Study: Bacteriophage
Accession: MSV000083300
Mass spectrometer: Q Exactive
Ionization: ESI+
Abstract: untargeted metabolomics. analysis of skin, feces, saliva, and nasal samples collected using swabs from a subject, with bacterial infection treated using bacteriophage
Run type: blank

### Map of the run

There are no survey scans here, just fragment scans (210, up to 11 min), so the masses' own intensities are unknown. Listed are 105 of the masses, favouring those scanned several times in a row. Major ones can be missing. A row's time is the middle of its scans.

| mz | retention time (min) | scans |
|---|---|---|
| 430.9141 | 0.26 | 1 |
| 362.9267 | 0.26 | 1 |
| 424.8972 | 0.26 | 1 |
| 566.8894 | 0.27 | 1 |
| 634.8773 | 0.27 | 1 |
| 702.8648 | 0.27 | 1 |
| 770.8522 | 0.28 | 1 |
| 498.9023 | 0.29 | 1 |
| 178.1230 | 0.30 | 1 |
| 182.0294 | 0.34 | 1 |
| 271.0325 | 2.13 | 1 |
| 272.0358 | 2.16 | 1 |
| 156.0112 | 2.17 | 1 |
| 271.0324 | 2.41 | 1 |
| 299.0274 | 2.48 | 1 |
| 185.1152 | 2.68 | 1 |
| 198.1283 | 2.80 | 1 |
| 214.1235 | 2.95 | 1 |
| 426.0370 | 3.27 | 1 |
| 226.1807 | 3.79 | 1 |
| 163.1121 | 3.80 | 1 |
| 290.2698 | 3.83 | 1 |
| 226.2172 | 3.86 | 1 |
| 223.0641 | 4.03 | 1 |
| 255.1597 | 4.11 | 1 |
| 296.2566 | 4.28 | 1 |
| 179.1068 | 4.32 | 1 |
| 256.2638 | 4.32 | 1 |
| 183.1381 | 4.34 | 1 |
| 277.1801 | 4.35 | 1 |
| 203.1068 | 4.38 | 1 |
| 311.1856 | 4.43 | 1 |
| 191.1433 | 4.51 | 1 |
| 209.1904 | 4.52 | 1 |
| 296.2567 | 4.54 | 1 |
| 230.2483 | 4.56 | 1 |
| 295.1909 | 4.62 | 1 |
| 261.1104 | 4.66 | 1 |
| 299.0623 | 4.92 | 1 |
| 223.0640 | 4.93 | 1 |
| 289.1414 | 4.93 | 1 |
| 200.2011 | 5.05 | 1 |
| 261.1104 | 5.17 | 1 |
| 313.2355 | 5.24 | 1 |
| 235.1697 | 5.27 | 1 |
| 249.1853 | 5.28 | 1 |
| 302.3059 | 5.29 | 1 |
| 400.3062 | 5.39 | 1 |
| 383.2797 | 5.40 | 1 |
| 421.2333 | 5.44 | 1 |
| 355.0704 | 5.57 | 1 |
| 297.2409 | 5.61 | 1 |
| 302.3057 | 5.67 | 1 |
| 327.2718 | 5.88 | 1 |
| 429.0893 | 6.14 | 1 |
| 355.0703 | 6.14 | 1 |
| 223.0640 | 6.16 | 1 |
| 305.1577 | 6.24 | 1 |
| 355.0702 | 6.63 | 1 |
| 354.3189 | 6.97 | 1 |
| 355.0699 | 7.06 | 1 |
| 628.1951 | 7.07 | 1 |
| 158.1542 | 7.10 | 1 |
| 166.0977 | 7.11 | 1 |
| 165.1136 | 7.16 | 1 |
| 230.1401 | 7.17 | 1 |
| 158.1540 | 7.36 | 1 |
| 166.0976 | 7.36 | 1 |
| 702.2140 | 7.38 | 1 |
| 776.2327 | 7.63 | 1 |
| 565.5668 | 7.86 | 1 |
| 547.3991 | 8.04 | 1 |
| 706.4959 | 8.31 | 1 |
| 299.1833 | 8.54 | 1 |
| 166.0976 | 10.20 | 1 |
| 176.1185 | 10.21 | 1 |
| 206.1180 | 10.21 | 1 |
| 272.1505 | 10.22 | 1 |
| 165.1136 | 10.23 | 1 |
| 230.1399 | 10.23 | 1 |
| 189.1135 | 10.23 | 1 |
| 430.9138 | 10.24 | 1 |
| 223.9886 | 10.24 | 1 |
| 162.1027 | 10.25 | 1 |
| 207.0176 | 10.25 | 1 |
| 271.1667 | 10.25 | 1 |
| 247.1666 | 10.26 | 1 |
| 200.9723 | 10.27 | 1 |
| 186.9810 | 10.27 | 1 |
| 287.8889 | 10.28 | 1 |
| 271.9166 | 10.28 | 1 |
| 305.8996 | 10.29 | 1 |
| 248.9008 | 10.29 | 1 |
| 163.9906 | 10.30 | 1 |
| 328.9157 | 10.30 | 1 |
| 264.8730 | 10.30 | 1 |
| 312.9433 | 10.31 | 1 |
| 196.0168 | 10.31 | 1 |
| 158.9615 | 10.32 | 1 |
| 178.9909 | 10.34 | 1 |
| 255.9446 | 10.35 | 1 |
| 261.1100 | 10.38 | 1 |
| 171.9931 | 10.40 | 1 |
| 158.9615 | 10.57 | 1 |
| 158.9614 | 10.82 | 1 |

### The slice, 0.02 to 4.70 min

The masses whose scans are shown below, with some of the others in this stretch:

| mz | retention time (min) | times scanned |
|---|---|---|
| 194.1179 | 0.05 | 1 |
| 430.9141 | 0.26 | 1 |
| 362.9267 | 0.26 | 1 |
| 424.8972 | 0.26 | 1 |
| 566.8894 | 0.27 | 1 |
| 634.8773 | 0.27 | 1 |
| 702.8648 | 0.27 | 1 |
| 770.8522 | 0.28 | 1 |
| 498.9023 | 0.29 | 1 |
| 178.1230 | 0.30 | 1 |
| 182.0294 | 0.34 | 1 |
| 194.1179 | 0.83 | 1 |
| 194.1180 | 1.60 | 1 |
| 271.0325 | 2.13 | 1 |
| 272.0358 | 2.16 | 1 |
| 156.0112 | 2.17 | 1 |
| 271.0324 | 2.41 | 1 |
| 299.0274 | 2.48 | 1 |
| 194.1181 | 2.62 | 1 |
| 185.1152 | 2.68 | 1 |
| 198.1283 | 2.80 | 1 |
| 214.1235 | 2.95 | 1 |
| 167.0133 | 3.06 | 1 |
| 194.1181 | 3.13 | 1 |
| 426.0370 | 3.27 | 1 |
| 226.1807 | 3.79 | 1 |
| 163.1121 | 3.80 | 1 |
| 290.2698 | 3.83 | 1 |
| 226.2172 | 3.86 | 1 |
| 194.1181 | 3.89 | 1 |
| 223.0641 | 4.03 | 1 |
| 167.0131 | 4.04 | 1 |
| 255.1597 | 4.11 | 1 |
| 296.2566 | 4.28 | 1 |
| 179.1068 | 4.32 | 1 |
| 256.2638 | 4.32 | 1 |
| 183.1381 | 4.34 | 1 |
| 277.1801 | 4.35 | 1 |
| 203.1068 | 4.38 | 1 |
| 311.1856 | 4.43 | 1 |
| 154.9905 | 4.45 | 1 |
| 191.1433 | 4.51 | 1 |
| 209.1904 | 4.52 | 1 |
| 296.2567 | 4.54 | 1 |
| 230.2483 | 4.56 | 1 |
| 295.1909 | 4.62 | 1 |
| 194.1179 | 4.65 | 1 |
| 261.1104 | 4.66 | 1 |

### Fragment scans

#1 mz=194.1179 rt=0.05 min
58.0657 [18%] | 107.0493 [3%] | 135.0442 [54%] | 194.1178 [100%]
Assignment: C11H16NO2+; most likely C11H16NO2 as [M]+. No structure assigned. Confidence 0.88.
Candidates for C11H16NO2 [M]+, with the chance of each: (4-carboxyphenyl)methyl-trimethylazanium, C[N+](C)(C)Cc1ccc(C(=O)O)cc1: 0.52; (3-carboxyphenyl)methyl-trimethylazanium, C[N+](C)(C)Cc1cccc(C(=O)O)c1: 0.06; not listed: 0.42
Fragment ions: 194.1178 = precursor; 135.0442 = C8H7O2+ (C3H9N lost); 107.0493 = C7H7O+ (C4H9NO lost); 58.0657 = C3H8N+

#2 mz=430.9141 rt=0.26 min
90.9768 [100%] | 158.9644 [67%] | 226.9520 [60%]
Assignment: Likely salt cluster ion. Confidence 0.84.

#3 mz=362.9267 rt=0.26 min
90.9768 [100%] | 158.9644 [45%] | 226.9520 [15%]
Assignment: Likely salt cluster ion. Confidence 0.94.

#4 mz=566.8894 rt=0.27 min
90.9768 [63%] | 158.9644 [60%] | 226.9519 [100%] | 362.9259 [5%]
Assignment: Likely salt cluster ion. Confidence 0.80.

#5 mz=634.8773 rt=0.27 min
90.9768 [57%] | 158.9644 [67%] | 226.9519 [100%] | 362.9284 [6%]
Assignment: Likely salt cluster ion. Confidence 0.80.

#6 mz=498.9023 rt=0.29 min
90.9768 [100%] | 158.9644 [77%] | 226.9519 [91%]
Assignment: Likely salt cluster ion. Confidence 0.96.

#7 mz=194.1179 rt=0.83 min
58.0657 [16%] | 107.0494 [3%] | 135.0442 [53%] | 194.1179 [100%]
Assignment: C11H16NO2+; most likely C11H16NO2 as [M]+. No structure assigned. Confidence 0.88.
Candidates for C11H16NO2 [M]+, with the chance of each: (4-carboxyphenyl)methyl-trimethylazanium, C[N+](C)(C)Cc1ccc(C(=O)O)cc1: 0.52; (3-carboxyphenyl)methyl-trimethylazanium, C[N+](C)(C)Cc1cccc(C(=O)O)c1: 0.06; not listed: 0.42
Fragment ions: 194.1179 = precursor; 135.0442 = C8H7O2+ (C3H9N lost); 107.0494 = C7H7O+ (C4H9NO lost); 58.0657 = C3H8N+

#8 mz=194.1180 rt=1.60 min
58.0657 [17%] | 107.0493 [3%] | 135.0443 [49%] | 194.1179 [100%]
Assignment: C11H16NO2+; most likely C11H16NO2 as [M]+. No structure assigned. Confidence 0.88.
Candidates for C11H16NO2 [M]+, with the chance of each: (4-carboxyphenyl)methyl-trimethylazanium, C[N+](C)(C)Cc1ccc(C(=O)O)cc1: 0.52; (3-carboxyphenyl)methyl-trimethylazanium, C[N+](C)(C)Cc1cccc(C(=O)O)c1: 0.06; not listed: 0.42
Fragment ions: 194.1179 = precursor; 135.0443 = C8H7O2+ (C3H9N lost); 107.0493 = C7H7O+ (C4H9NO lost); 58.0657 = C3H8N+

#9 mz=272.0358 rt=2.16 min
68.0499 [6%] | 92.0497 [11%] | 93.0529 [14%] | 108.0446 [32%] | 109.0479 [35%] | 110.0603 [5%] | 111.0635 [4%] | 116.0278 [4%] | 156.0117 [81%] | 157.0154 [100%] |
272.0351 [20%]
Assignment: Tentative composition C9H11N4O2S2+. The selected precursor is its M+1 isotope peak. Confidence 0.77.

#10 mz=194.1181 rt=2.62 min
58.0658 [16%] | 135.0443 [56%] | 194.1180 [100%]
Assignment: C11H16NO2+; most likely C11H16NO2 as [M]+. No structure assigned. Confidence 0.88.
Candidates for C11H16NO2 [M]+, with the chance of each: (4-carboxyphenyl)methyl-trimethylazanium, C[N+](C)(C)Cc1ccc(C(=O)O)cc1: 0.52; (3-carboxyphenyl)methyl-trimethylazanium, C[N+](C)(C)Cc1cccc(C(=O)O)c1: 0.06; not listed: 0.42
Fragment ions: 194.1180 = precursor; 135.0443 = C8H7O2+ (C3H9N lost); 58.0658 = C3H8N+

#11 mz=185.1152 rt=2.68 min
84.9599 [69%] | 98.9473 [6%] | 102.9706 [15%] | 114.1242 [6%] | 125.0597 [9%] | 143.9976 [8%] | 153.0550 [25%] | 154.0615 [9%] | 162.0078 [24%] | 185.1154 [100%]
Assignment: Not annotated.

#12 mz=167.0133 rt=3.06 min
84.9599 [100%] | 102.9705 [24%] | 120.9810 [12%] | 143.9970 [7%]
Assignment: Likely inorganic or metal-containing ion. Confidence 0.80.

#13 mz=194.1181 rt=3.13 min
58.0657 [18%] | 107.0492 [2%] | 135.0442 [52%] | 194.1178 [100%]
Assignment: C11H16NO2+; most likely C11H16NO2 as [M]+. No structure assigned. Confidence 0.88.
Candidates for C11H16NO2 [M]+, with the chance of each: (4-carboxyphenyl)methyl-trimethylazanium, C[N+](C)(C)Cc1ccc(C(=O)O)cc1: 0.52; (3-carboxyphenyl)methyl-trimethylazanium, C[N+](C)(C)Cc1cccc(C(=O)O)c1: 0.06; not listed: 0.42
Fragment ions: 194.1178 = precursor; 135.0442 = C8H7O2+ (C3H9N lost); 107.0492 = C7H7O+ (C4H9NO lost); 58.0657 = C3H8N+

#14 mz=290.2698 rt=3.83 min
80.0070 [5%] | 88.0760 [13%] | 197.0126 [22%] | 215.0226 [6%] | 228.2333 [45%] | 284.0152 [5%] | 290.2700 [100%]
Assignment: Tentative composition C16H36NO3+. This scan alone may not settle the call. Confidence 0.87.
Fragment ions: 290.2700 = precursor; 228.2333 = C14H30NO+ (C2H6O2 lost); 88.0760 = C4H10NO+

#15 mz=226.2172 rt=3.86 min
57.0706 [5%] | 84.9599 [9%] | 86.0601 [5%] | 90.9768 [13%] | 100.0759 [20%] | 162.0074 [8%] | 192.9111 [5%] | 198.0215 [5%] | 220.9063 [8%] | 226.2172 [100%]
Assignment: Ion formula C14H28NO+; adduct and structure open. This scan alone may not settle the call.

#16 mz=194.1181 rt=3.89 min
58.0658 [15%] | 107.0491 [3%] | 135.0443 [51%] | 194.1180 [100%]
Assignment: C11H16NO2+; most likely C11H16NO2 as [M]+. No structure assigned. Confidence 0.88.
Candidates for C11H16NO2 [M]+, with the chance of each: (4-carboxyphenyl)methyl-trimethylazanium, C[N+](C)(C)Cc1ccc(C(=O)O)cc1: 0.52; (3-carboxyphenyl)methyl-trimethylazanium, C[N+](C)(C)Cc1cccc(C(=O)O)c1: 0.06; not listed: 0.42
Fragment ions: 194.1180 = precursor; 135.0443 = C8H7O2+ (C3H9N lost); 107.0491 = C7H7O+ (C4H9NO lost); 58.0658 = C3H8N+

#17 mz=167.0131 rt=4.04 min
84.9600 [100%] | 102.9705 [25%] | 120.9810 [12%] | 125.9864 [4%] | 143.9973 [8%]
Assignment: Likely inorganic or metal-containing ion. Confidence 0.80.

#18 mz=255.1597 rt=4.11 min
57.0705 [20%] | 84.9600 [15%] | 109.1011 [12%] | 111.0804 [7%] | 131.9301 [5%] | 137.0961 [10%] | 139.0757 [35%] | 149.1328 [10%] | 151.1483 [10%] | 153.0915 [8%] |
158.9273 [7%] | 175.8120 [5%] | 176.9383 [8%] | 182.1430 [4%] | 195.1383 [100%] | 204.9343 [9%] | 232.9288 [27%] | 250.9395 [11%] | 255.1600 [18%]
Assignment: C14H23O4+; most likely C14H22O4 as [M+H]+. No structure assigned. Confidence 0.89.
Fragment ions: 255.1600 = precursor; 195.1383 = C12H19O2+ (C2H4O2 lost); 153.0915 = C9H13O2+; 151.1483 = C11H19+; 149.1328 = C11H17+; 139.0757 = C8H11O2+; 137.0961 = C9H13O+; 111.0804 = C7H11O+; 109.1011 = C8H13+; 57.0705 = C4H9+

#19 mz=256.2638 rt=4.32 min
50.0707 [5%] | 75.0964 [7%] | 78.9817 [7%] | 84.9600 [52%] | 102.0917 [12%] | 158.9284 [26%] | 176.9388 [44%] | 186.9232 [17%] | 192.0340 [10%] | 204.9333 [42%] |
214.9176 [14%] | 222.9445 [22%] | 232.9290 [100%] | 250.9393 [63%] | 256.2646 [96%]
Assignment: Ion formula C16H34NO+; adduct and structure open. Much of the strong signal is not assigned to this ion.

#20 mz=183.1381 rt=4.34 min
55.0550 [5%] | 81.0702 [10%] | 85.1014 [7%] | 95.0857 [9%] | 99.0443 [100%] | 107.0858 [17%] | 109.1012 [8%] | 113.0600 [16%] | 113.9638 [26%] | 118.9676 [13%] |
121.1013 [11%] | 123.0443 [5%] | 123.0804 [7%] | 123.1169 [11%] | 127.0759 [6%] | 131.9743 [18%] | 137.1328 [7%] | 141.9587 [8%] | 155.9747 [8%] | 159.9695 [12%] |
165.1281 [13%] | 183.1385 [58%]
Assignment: C11H19O2+; most likely C11H18O2 as [M+H]+. No structure assigned. Confidence 0.88.
Fragment ions: 183.1385 = precursor; 165.1281 = C11H17O+ (H2O lost); 137.1328 = C10H17+ (CH2O2 lost); 127.0759 = C7H11O2+ (C4H8 lost); 123.1169 = C9H15+ (C2H4O2 lost); 123.0804 = C8H11O+ (C3H8O lost); 121.1013 = C9H13+ (C2H6O2 lost); 113.0600 = C6H9O2+ (C5H10 lost); 109.1012 = C8H13+ (C3H6O2 lost); 107.0858 = C8H11+ (C3H8O2 lost); 99.0443 = C5H7O2+ (C6H12 lost); 95.0857 = C7H11+ (C4H8O2 lost); 85.1014 = C6H13+ (C5H6O2 lost); 81.0702 = C6H9+; 55.0550 = C4H7+

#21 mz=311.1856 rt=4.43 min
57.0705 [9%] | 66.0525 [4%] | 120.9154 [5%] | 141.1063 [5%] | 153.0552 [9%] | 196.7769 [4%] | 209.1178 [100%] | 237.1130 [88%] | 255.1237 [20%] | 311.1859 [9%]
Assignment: C17H27O5+; most likely C17H26O5 as [M+H]+. No structure assigned. Confidence 0.82.
Fragment ions: 311.1859 = precursor; 255.1237 = C13H19O5+ (C4H8 lost); 237.1130 = C13H17O4+ (C4H10O lost); 209.1178 = C12H17O3+; 153.0552 = C8H9O3+; 57.0705 = C4H9+

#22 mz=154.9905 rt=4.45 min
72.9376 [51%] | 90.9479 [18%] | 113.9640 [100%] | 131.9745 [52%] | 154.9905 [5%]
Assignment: Likely inorganic or metal-containing ion. Confidence 0.80.

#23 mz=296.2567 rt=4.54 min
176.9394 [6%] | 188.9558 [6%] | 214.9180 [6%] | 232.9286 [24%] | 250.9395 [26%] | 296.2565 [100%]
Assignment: Likely inorganic or metal-containing ion. This scan alone may not settle the call. Confidence 0.78.

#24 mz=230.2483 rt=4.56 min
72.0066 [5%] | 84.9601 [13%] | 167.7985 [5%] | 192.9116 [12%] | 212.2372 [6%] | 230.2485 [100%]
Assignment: Tentative composition C14H32NO+.

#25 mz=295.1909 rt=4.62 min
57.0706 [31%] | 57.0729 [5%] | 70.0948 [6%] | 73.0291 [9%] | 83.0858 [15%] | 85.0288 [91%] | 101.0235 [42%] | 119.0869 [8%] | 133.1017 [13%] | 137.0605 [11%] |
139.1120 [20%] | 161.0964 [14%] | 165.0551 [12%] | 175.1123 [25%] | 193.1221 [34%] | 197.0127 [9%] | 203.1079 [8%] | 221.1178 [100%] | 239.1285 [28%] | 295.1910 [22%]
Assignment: C17H27O4+; most likely C17H26O4 as [M+H]+. No structure assigned. Confidence 0.88.
Fragment ions: 295.1910 = precursor; 239.1285 = C13H19O4+ (C4H8 lost); 221.1178 = C13H17O3+ (C4H10O lost); 193.1221 = C12H17O2+; 175.1123 = C12H15O+; 165.0551 = C9H9O3+; 161.0964 = C11H13O+; 139.1120 = C9H15O+; 137.0605 = C8H9O2+; 133.1017 = C10H13+; 101.0235 = C4H5O3+; 85.0288 = C4H5O2+; 83.0858 = C6H11+; 73.0291 = C3H5O2+; 57.0706 = C4H9+

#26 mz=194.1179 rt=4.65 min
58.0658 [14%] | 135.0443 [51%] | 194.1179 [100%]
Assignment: C11H16NO2+; most likely C11H16NO2 as [M]+. No structure assigned. Confidence 0.88.
Candidates for C11H16NO2 [M]+, with the chance of each: (4-carboxyphenyl)methyl-trimethylazanium, C[N+](C)(C)Cc1ccc(C(=O)O)cc1: 0.52; (3-carboxyphenyl)methyl-trimethylazanium, C[N+](C)(C)Cc1cccc(C(=O)O)c1: 0.06; not listed: 0.42
Fragment ions: 194.1179 = precursor; 135.0443 = C8H7O2+ (C3H9N lost); 58.0658 = C3H8N+

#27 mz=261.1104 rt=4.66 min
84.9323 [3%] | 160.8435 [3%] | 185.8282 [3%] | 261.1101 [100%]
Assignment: Tentative composition C13H18NaO4+. This scan alone may not settle the call.

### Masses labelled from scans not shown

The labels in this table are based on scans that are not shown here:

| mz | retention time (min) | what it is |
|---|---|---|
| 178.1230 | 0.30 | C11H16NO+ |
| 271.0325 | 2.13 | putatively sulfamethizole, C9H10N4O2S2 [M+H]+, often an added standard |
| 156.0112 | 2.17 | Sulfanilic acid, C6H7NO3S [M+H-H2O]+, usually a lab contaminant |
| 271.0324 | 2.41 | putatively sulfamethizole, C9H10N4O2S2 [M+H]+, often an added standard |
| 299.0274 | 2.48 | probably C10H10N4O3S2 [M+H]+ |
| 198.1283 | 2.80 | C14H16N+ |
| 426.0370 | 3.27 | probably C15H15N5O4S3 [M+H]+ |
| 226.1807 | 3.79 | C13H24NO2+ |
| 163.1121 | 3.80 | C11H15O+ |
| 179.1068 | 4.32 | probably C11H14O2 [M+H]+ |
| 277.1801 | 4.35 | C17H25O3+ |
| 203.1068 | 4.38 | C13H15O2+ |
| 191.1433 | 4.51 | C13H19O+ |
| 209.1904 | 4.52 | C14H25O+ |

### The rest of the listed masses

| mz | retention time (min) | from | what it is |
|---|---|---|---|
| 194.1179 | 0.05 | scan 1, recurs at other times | probably C11H16NO2 [M]+ (perhaps background, or a peak's tail) |
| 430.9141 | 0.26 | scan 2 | probably a salt cluster ion |
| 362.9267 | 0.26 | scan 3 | probably a salt cluster ion |
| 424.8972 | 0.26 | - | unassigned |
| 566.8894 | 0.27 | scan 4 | probably a salt cluster ion |
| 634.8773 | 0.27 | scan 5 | probably a salt cluster ion |
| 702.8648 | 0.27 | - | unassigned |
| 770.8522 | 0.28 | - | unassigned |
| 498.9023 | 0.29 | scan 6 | probably a salt cluster ion |
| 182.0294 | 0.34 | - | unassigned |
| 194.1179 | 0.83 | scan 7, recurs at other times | probably C11H16NO2 [M]+ (perhaps background, or a peak's tail) |
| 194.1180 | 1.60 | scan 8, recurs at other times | probably C11H16NO2 [M]+ (perhaps background, or a peak's tail) |
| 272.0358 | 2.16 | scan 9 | perhaps an isotope peak of C9H11N4O2S2+ |
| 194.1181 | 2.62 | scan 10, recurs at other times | probably C11H16NO2 [M]+ (perhaps background, or a peak's tail) |
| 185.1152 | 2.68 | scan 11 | unassigned |
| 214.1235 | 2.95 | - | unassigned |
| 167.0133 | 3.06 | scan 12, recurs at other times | probably an inorganic or metal-containing ion (perhaps background, or a peak's tail) |
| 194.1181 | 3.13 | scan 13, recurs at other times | probably C11H16NO2 [M]+ (perhaps background, or a peak's tail) |
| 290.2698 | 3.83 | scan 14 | tentatively C16H36NO3+ |
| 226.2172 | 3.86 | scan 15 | probably C14H28NO+ |
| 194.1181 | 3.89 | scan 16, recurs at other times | probably C11H16NO2 [M]+ (perhaps background, or a peak's tail) |
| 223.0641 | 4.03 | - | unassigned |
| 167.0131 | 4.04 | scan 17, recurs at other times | probably an inorganic or metal-containing ion (perhaps background, or a peak's tail) |
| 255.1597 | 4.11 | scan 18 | probably C14H22O4 [M+H]+ |
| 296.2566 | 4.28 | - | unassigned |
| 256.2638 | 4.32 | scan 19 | probably C16H34NO+ (the spectrum may be mixed) |
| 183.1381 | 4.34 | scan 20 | probably C11H18O2 [M+H]+ |
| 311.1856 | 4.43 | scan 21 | probably C17H26O5 [M+H]+ |
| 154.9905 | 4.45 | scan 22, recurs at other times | probably an inorganic or metal-containing ion (perhaps background, or a peak's tail) |
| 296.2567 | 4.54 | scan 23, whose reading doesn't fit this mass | unassigned |
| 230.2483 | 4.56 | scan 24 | tentatively C14H32NO+ |
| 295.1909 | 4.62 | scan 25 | probably C17H26O4 [M+H]+ |
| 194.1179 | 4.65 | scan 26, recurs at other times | probably C11H16NO2 [M]+ (perhaps background, or a peak's tail) |
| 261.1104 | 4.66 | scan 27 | tentatively C13H18NaO4+ |